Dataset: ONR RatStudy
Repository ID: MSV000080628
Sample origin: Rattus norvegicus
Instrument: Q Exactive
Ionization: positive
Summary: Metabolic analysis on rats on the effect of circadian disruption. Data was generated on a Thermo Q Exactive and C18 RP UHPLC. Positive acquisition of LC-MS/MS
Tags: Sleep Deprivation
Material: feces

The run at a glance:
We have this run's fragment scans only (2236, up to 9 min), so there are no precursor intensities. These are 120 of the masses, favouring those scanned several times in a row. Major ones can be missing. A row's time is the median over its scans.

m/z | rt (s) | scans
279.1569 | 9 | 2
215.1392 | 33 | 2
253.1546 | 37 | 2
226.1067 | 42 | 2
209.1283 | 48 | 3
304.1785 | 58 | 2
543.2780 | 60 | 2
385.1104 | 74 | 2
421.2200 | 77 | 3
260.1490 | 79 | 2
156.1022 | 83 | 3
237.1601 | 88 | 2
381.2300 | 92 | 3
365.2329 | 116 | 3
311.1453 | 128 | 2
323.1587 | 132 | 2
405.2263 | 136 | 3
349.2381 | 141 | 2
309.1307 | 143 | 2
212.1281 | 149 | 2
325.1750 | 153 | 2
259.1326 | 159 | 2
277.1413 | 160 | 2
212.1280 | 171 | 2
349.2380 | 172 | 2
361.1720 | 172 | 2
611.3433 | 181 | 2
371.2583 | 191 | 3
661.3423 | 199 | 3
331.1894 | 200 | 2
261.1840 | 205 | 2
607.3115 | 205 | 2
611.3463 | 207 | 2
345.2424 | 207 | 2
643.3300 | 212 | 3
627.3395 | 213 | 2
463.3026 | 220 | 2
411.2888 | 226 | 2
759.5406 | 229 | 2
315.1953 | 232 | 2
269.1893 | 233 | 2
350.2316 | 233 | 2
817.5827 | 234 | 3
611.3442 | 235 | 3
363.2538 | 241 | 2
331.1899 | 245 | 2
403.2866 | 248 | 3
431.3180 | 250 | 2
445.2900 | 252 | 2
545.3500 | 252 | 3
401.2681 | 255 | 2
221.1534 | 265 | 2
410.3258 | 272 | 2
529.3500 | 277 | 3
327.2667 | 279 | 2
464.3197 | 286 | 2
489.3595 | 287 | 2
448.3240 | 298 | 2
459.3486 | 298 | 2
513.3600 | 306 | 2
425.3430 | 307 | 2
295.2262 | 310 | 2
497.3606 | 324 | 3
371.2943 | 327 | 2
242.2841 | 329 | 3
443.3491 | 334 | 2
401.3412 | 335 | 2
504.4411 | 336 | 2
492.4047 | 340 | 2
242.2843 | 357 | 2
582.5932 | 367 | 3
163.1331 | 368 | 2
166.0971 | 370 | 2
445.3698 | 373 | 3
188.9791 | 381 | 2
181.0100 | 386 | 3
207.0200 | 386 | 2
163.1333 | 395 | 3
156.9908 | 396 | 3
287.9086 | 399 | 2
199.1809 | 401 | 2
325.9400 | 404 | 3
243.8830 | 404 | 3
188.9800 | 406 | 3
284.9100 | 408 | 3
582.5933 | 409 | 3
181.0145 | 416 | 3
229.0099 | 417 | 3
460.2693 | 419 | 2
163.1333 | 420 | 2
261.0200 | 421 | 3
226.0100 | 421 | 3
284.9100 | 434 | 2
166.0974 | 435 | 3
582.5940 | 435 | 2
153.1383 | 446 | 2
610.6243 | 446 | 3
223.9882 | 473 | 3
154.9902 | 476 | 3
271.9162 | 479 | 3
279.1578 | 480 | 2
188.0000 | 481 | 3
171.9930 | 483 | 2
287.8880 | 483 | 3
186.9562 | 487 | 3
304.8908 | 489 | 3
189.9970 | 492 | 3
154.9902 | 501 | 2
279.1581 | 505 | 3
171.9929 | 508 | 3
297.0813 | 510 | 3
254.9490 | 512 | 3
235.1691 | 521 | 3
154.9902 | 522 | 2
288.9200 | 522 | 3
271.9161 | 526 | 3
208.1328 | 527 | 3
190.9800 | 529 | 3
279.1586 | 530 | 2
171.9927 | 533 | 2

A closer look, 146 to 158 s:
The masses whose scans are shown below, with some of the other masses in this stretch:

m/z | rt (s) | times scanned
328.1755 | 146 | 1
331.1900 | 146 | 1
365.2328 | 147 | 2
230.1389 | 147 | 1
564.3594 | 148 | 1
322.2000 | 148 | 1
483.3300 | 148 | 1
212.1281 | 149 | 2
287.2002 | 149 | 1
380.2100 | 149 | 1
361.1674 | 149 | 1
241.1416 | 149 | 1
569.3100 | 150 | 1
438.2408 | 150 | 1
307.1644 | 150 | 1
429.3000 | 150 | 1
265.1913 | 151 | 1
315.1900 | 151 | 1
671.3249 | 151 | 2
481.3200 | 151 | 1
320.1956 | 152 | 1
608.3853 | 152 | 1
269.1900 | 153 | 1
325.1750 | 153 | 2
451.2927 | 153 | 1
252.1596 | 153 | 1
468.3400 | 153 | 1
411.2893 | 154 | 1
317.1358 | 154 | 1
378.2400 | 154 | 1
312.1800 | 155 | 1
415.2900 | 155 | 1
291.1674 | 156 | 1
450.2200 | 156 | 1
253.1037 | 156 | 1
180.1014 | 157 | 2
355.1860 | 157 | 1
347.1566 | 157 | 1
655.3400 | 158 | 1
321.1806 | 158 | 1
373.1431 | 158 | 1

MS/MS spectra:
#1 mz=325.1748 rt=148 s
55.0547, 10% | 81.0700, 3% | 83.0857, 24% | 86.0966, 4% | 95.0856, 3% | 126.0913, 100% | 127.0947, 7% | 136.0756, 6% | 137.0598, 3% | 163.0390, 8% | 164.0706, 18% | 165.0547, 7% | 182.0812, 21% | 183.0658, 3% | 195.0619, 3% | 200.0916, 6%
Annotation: Ion formula probably C16H25N2O5+.
Peak assignments: m/z 55.0547 C4H7+; m/z 83.0857 C6H11+; m/z 126.0913 C7H12NO+; m/z 136.0756 C8H10NO+; m/z 163.0390 C9H7O3+; m/z 164.0706 C9H10NO2+; m/z 165.0547 C9H9O3+; m/z 182.0812 C9H12NO3+; m/z 200.0916 C9H14NO4+

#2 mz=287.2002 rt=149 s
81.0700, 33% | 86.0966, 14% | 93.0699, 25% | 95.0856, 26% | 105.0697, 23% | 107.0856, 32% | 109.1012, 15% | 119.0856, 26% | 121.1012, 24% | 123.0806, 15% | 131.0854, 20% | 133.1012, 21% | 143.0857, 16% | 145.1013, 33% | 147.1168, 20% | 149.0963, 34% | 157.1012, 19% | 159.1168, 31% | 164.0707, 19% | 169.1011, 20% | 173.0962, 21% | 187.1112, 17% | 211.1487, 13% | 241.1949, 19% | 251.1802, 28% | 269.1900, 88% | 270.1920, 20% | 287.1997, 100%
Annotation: Losses from the precursor: H2O to 269.1900, 2 H2O to 251.1802, CH2O2 to 241.1949. By mass alone: 169.1011 C13H13+, 159.1168 C12H15+, 157.1012 C12H13+, 149.0963 C10H13O+, 147.1168 C11H15+, 145.1013 C11H13+, 143.0857 C11H11+, 133.1012 C10H13+, 131.0854 C10H11+, 119.0856 C9H11+, 109.1012 C8H13+, 107.0856 C8H11+, 105.0697 C8H9+, 95.0856 C7H11+, 93.0699 C7H9+, 86.0966 C5H12N+, 81.0700 C6H9+.

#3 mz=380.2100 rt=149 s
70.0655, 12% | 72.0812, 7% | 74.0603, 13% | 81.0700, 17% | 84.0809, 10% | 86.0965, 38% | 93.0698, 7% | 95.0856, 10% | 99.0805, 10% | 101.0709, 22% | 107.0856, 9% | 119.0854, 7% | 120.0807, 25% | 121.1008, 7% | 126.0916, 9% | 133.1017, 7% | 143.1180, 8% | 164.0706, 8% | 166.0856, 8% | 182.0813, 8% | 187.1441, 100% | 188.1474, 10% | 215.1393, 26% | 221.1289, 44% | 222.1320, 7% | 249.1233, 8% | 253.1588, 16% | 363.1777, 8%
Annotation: Candidate ion formulas, none certain: C19H31N3O3P+, score 0.10. By mass alone: 133.1017 C10H13+, 126.0916 C7H12NO+, 120.0807 C8H10N+, 119.0854 C9H11+, 107.0856 C8H11+, 101.0709 C4H9N2O+, 95.0856 C7H11+, 93.0698 C7H9+, 86.0965 C5H12N+, 84.0809 C5H10N+, 81.0700 C6H9+, 74.0603 C3H8NO+, 72.0812 C4H10N+, 70.0655 C4H8N+.

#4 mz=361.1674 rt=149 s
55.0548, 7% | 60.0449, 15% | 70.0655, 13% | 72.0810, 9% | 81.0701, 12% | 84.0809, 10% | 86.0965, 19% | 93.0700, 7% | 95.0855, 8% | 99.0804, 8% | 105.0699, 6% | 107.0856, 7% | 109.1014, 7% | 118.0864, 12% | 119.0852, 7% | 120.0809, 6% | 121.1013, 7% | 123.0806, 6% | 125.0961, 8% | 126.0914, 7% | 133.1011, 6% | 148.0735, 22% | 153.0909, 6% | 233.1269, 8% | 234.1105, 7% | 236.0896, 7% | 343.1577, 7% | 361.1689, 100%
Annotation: Losses from the precursor: H2O to 343.1577. By mass alone: 133.1011 C10H13+, 120.0809 C8H10N+, 119.0852 C9H11+, 118.0864 C5H12NO2+, 109.1014 C8H13+, 107.0856 C8H11+, 105.0699 C8H9+, 95.0855 C7H11+, 93.0700 C7H9+, 86.0965 C5H12N+, 84.0809 C5H10N+, 81.0701 C6H9+, 72.0810 C4H10N+, 70.0655 C4H8N+, 60.0449 C2H6NO+, 55.0548 C4H7+.

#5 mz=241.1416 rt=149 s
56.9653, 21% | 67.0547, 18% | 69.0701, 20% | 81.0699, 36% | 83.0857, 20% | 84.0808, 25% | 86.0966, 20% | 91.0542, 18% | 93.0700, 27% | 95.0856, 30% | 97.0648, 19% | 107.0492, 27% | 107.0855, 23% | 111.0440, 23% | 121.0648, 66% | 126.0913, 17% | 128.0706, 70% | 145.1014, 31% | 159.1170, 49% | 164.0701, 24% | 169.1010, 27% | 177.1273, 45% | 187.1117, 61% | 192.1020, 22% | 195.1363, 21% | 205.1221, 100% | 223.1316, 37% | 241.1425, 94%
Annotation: Losses from the precursor: H2O to 223.1316, CH2O2 to 195.1363. By mass alone: 107.0855 C8H11+, 95.0856 C7H11+, 93.0700 C7H9+, 91.0542 C7H7+, 86.0966 C5H12N+, 84.0808 C5H10N+, 83.0857 C6H11+, 81.0699 C6H9+, 69.0701 C5H9+.

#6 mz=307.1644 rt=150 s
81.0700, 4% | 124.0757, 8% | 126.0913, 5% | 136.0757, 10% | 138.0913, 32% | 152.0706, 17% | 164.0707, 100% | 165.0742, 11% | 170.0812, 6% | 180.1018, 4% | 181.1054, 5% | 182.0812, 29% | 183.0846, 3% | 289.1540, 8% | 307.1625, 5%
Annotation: Ion formula C16H23N2O4+; adduct and structure open.
Peak assignments: m/z 124.0757 C7H10NO+; m/z 126.0913 C7H12NO+; m/z 136.0757 C8H10NO+; m/z 138.0913 C8H12NO+; m/z 152.0706 C8H10NO2+; m/z 164.0707 C9H10NO2+; m/z 170.0812 C8H12NO3+; m/z 182.0812 C9H12NO3+; m/z 289.1540 C16H21N2O3+ (H2O lost); m/z 307.1625 precursor

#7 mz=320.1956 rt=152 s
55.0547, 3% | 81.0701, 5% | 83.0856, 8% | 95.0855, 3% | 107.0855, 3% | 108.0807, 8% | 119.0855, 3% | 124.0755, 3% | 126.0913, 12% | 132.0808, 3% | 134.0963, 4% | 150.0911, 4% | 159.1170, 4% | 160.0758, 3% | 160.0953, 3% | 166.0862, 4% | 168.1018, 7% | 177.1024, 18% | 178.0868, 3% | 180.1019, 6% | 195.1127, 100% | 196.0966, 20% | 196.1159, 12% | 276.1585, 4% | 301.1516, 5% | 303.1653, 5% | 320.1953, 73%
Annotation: Candidate ion formulas, none certain: C17H26N3O3+, score 0.74. The first would be C17H25N3O3 as [M+H]+. Assuming C17H26N3O3+: fragments: 196.0966 C10H14NO3+, 195.1127 C10H15N2O2+, 180.1019 C10H14NO2+, 177.1024 C10H13N2O+, 168.1018 C9H14NO2+, 134.0963 C9H12N+, 126.0913 C7H12NO+, 108.0807 C7H10N+, 83.0856 C6H11+, 81.0701 C6H9+.

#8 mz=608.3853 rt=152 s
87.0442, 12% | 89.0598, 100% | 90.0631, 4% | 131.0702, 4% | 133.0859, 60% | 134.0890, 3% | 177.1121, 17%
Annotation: Tentative: HO-PEG13-OH (C26H54O14, [M+NH4]+), OCCOCCOCCOCCOCCOCCOCCOCCOCCOCCOCCOCCOCCO, or a close isomer.
Peak assignments: m/z 87.0442 C4H7O2+; m/z 89.0598 C4H9O2+; m/z 133.0859 C6H13O3+; m/z 177.1121 C8H17O4+

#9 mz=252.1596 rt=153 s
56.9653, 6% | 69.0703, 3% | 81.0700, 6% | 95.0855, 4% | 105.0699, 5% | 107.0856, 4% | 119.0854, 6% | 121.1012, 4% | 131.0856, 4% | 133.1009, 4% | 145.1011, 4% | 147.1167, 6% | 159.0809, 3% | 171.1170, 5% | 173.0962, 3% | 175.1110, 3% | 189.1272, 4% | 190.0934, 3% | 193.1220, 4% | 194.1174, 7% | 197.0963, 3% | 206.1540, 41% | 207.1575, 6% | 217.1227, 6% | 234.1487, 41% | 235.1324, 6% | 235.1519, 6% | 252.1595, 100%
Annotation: Ion formula C14H22NO3+; adduct and structure open.
Peak assignments: m/z 69.0703 C5H9+; m/z 81.0700 C6H9+; m/z 95.0855 C7H11+; m/z 105.0699 C8H9+; m/z 107.0856 C8H11+; m/z 119.0854 C9H11+; m/z 131.0856 C10H11+; m/z 133.1009 C10H13+; m/z 145.1011 C11H13+; m/z 147.1167 C11H15+; m/z 159.0809 C11H11O+; m/z 171.1170 C13H15+; m/z 173.0962 C12H13O+; m/z 175.1110 C12H15O+ (C2H7NO2 lost); m/z 189.1272 C13H17O+ (CH5NO2 lost); m/z 193.1220 C12H17O2+ (C2H5NO lost); m/z 194.1174 C11H16NO2+ (C3H6O lost); m/z 206.1540 C13H20NO+ (CH2O2 lost); m/z 217.1227 C14H17O2+ (H2O + NH3 lost); m/z 234.1487 C14H20NO2+ (H2O lost); m/z 235.1324 C14H19O3+ (NH3 lost); m/z 252.1595 precursor

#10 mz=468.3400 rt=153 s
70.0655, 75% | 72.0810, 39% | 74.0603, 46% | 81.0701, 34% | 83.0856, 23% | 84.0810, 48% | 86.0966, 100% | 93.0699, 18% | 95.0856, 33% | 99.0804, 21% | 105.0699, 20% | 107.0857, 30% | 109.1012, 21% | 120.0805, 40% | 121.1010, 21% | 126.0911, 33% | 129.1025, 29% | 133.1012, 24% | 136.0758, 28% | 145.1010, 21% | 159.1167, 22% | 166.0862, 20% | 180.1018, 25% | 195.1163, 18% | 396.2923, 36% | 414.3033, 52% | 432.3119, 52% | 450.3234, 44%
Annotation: By mass alone: 159.1167 C12H15+, 145.1010 C11H13+, 133.1012 C10H13+, 129.1025 C6H13N2O+, 120.0805 C8H10N+, 109.1012 C8H13+, 107.0857 C8H11+, 105.0699 C8H9+, 95.0856 C7H11+, 93.0699 C7H9+, 86.0966 C5H12N+, 84.0810 C5H10N+, 83.0856 C6H11+, 81.0701 C6H9+, 74.0603 C3H8NO+, 72.0810 C4H10N+, 70.0655 C4H8N+.

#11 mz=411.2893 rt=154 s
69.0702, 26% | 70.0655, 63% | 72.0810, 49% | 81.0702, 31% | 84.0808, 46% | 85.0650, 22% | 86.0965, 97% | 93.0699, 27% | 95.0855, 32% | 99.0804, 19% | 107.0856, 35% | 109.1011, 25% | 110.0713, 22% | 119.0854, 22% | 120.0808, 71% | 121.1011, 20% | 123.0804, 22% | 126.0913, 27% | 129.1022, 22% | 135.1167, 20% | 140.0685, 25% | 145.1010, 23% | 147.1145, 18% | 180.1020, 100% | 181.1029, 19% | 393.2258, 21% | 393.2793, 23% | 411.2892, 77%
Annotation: Losses from the precursor: H2O to 393.2793. By mass alone: 145.1010 C11H13+, 135.1167 C10H15+, 120.0808 C8H10N+, 119.0854 C9H11+, 109.1011 C8H13+, 107.0856 C8H11+, 95.0855 C7H11+, 93.0699 C7H9+, 86.0965 C5H12N+, 85.0650 C5H9O+, 84.0808 C5H10N+, 81.0702 C6H9+, 72.0810 C4H10N+, 70.0655 C4H8N+, 69.0702 C5H9+.

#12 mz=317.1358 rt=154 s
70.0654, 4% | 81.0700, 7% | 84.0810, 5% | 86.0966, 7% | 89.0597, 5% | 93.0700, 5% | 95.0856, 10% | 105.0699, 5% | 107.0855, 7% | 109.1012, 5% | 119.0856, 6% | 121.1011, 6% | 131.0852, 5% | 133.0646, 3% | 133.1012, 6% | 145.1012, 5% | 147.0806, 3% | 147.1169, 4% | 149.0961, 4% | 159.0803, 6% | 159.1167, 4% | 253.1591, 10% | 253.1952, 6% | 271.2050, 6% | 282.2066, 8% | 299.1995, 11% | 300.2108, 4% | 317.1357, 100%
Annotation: By mass alone: 159.1167 C12H15+, 147.1169 C11H15+, 145.1012 C11H13+, 133.1012 C10H13+, 131.0852 C10H11+, 119.0856 C9H11+, 109.1012 C8H13+, 107.0855 C8H11+, 105.0699 C8H9+, 95.0856 C7H11+, 93.0700 C7H9+, 89.0597 C4H9O2+, 86.0966 C5H12N+, 84.0810 C5H10N+, 81.0700 C6H9+, 70.0654 C4H8N+.

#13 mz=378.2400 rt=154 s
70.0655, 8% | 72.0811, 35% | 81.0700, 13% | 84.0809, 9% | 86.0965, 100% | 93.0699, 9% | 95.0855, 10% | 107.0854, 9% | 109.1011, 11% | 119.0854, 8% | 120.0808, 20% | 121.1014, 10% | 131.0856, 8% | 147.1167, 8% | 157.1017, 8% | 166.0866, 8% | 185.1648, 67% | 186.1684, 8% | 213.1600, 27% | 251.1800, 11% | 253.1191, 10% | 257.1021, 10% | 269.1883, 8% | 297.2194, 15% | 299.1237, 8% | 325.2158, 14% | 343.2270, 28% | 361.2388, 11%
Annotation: Likely formula C20H31N3O4 ([M+H]+, ion C20H32N3O4+). This scan alone may not settle the call.
Structure candidates for C20H31N3O4 [M+H]+, most likely first: 15% Val-Leu-Phe, CC(C)CC(NC(=O)C(N)C(C)C)C(=O)NC(Cc1ccccc1)C(=O)O; 6% Val-Ile-Phe, CCC(C)C(NC(=O)C(N)C(C)C)C(=O)NC(Cc1ccccc1)C(=O)O; 79% none of these
Peak assignments: m/z 70.0655 C4H8N+; m/z 72.0811 C4H10N+; m/z 81.0700 C6H9+; m/z 84.0809 C5H10N+; m/z 86.0965 C5H12N+; m/z 93.0699 C7H9+; m/z 95.0855 C7H11+; m/z 107.0854 C8H11+; m/z 109.1011 C8H13+; m/z 119.0854 C9H11+; m/z 120.0808 C8H10N+; m/z 131.0856 C10H11+; m/z 147.1167 C11H15+; m/z 157.1017 C12H13+; m/z 166.0866 C9H12NO2+; m/z 185.1648 C10H21N2O+; m/z 213.1600 C11H21N2O2+; m/z 251.1800 C19H23+; m/z 253.1191 C12H17N2O4+; m/z 297.2194 C19H27N3+•; m/z 325.2158 C20H27N3O+•; m/z 343.2270 C20H29N3O2+•

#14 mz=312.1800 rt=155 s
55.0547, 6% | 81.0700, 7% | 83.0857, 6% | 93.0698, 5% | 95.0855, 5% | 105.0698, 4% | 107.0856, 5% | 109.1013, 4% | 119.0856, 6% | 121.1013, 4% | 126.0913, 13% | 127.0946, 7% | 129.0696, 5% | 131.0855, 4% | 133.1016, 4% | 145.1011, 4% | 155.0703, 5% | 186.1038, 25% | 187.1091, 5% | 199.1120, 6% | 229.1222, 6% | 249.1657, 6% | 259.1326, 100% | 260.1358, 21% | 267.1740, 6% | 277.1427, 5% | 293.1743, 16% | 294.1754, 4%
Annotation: Ion formula probably C16H26NO5+. This scan alone may not settle the call.
Peak assignments: m/z 55.0547 C4H7+; m/z 81.0700 C6H9+; m/z 83.0857 C6H11+; m/z 93.0698 C7H9+; m/z 95.0855 C7H11+; m/z 105.0698 C8H9+; m/z 107.0856 C8H11+; m/z 109.1013 C8H13+; m/z 119.0856 C9H11+; m/z 129.0696 C10H9+; m/z 131.0855 C10H11+; m/z 133.1016 C10H13+; m/z 145.1011 C11H13+; m/z 155.0703 C8H11O3+; m/z 186.1038 C13H14O+•; m/z 199.1120 C14H15O+; m/z 229.1222 C15H17O2+; m/z 259.1326 C16H19O3+ (2 H2O + NH3 lost); m/z 277.1427 C16H21O4+ (H2O + NH3 lost)

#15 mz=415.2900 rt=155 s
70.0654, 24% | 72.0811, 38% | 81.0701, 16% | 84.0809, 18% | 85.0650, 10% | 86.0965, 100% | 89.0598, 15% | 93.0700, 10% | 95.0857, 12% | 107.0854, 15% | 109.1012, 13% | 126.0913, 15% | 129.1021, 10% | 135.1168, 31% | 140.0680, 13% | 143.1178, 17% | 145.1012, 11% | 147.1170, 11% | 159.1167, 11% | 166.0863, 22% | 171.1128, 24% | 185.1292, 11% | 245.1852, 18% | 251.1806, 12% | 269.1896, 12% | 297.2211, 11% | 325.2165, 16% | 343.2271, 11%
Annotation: Likely formula C20H38N4O5 ([M+H]+, ion C20H39N4O5+). This scan alone may not settle the call.
Peak assignments: m/z 70.0654 C4H8N+; m/z 72.0811 C4H10N+; m/z 81.0701 C6H9+; m/z 84.0809 C5H10N+; m/z 85.0650 C5H9O+; m/z 86.0965 C5H12N+; m/z 93.0700 C7H9+; m/z 95.0857 C7H11+; m/z 107.0854 C8H11+; m/z 109.1012 C8H13+; m/z 126.0913 C7H12NO+; m/z 129.1021 C6H13N2O+; m/z 135.1168 C10H15+; m/z 143.1178 C7H15N2O+; m/z 145.1012 C11H13+; m/z 147.1170 C11H15+; m/z 159.1167 C12H15+; m/z 166.0863 C9H12NO2+; m/z 171.1128 C8H15N2O2+; m/z 185.1292 C9H17N2O2+; m/z 245.1852 C12H25N2O3+; m/z 297.2211 C19H27N3+•; m/z 325.2165 C20H27N3O+•; m/z 343.2271 C20H29N3O2+•

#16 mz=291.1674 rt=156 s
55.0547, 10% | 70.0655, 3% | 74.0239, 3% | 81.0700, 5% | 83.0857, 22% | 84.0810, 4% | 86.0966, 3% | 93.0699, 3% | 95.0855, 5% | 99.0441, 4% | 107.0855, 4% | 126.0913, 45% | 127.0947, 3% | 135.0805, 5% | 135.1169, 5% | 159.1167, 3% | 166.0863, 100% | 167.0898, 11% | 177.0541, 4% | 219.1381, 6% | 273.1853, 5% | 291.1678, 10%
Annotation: By mass alone: 95.0855 C7H11+, 83.0857 C6H11+, 81.0700 C6H9+, 55.0547 C4H7+.

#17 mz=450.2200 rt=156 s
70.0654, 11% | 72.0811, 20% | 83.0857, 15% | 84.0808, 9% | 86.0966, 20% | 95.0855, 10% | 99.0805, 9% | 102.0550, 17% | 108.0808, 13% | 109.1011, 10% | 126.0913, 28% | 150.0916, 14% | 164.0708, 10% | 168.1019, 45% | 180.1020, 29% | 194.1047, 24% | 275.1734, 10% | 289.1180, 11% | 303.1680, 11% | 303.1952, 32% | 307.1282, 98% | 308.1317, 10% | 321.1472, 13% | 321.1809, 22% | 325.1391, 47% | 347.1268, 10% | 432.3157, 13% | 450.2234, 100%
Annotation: By mass alone: 150.0916 C9H12NO+, 109.1011 C8H13+, 108.0808 C7H10N+, 102.0550 C4H8NO2+, 95.0855 C7H11+, 86.0966 C5H12N+, 84.0808 C5H10N+, 83.0857 C6H11+, 72.0811 C4H10N+, 70.0654 C4H8N+.

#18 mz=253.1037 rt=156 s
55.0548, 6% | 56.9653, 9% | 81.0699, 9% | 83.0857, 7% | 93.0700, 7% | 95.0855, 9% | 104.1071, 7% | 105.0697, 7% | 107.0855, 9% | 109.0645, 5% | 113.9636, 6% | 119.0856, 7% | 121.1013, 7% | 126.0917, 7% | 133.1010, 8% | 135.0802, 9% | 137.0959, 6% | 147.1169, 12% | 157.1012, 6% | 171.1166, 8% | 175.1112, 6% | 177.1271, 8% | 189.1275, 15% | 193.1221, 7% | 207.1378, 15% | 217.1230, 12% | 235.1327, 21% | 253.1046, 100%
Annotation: By mass alone: 107.0855 C8H11+, 95.0855 C7H11+, 93.0700 C7H9+, 83.0857 C6H11+, 81.0699 C6H9+, 55.0548 C4H7+.

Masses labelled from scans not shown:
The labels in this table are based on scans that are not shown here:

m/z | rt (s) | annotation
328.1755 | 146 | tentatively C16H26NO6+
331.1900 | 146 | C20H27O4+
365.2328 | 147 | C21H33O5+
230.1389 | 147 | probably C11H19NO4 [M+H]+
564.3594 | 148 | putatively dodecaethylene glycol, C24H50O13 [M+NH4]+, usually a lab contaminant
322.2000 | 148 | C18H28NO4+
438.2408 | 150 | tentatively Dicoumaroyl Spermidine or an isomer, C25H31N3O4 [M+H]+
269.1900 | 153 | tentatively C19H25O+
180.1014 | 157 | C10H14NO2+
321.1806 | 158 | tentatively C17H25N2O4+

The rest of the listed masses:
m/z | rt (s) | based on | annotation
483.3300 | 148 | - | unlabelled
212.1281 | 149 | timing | probably [M+H-H2O]+ of the molecule that gives 230.1389 (C11H19NO4)
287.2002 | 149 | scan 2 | unlabelled
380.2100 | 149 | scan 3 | unlabelled
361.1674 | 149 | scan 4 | unlabelled
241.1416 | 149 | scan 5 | unlabelled
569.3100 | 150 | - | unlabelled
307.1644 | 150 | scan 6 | C16H23N2O4+
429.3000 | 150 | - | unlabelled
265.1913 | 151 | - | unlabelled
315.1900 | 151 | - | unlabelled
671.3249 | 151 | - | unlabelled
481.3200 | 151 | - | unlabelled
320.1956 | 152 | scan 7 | unlabelled
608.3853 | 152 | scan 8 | tentatively HO-PEG13-OH or an isomer, C26H54O14 [M+NH4]+, usually a lab contaminant
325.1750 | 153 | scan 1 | tentatively C16H25N2O5+
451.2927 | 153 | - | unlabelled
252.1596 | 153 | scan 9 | C14H22NO3+
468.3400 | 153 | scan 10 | unlabelled
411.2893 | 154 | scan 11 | unlabelled
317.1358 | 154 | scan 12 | unlabelled
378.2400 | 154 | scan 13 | probably C20H31N3O4 [M+H]+
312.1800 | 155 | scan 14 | tentatively C16H26NO5+
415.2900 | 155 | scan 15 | probably C20H38N4O5 [M+H]+
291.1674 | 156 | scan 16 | unlabelled
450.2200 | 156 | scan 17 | unlabelled
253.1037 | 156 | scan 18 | unlabelled
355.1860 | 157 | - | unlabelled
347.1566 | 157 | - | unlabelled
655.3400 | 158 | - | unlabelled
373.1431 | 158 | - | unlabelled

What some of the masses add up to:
- At 147 s, 2 masses probably come from one molecule, C11H19NO4: 230.1389 [M+H]+ and 212.1281 [M+H-H2O]+.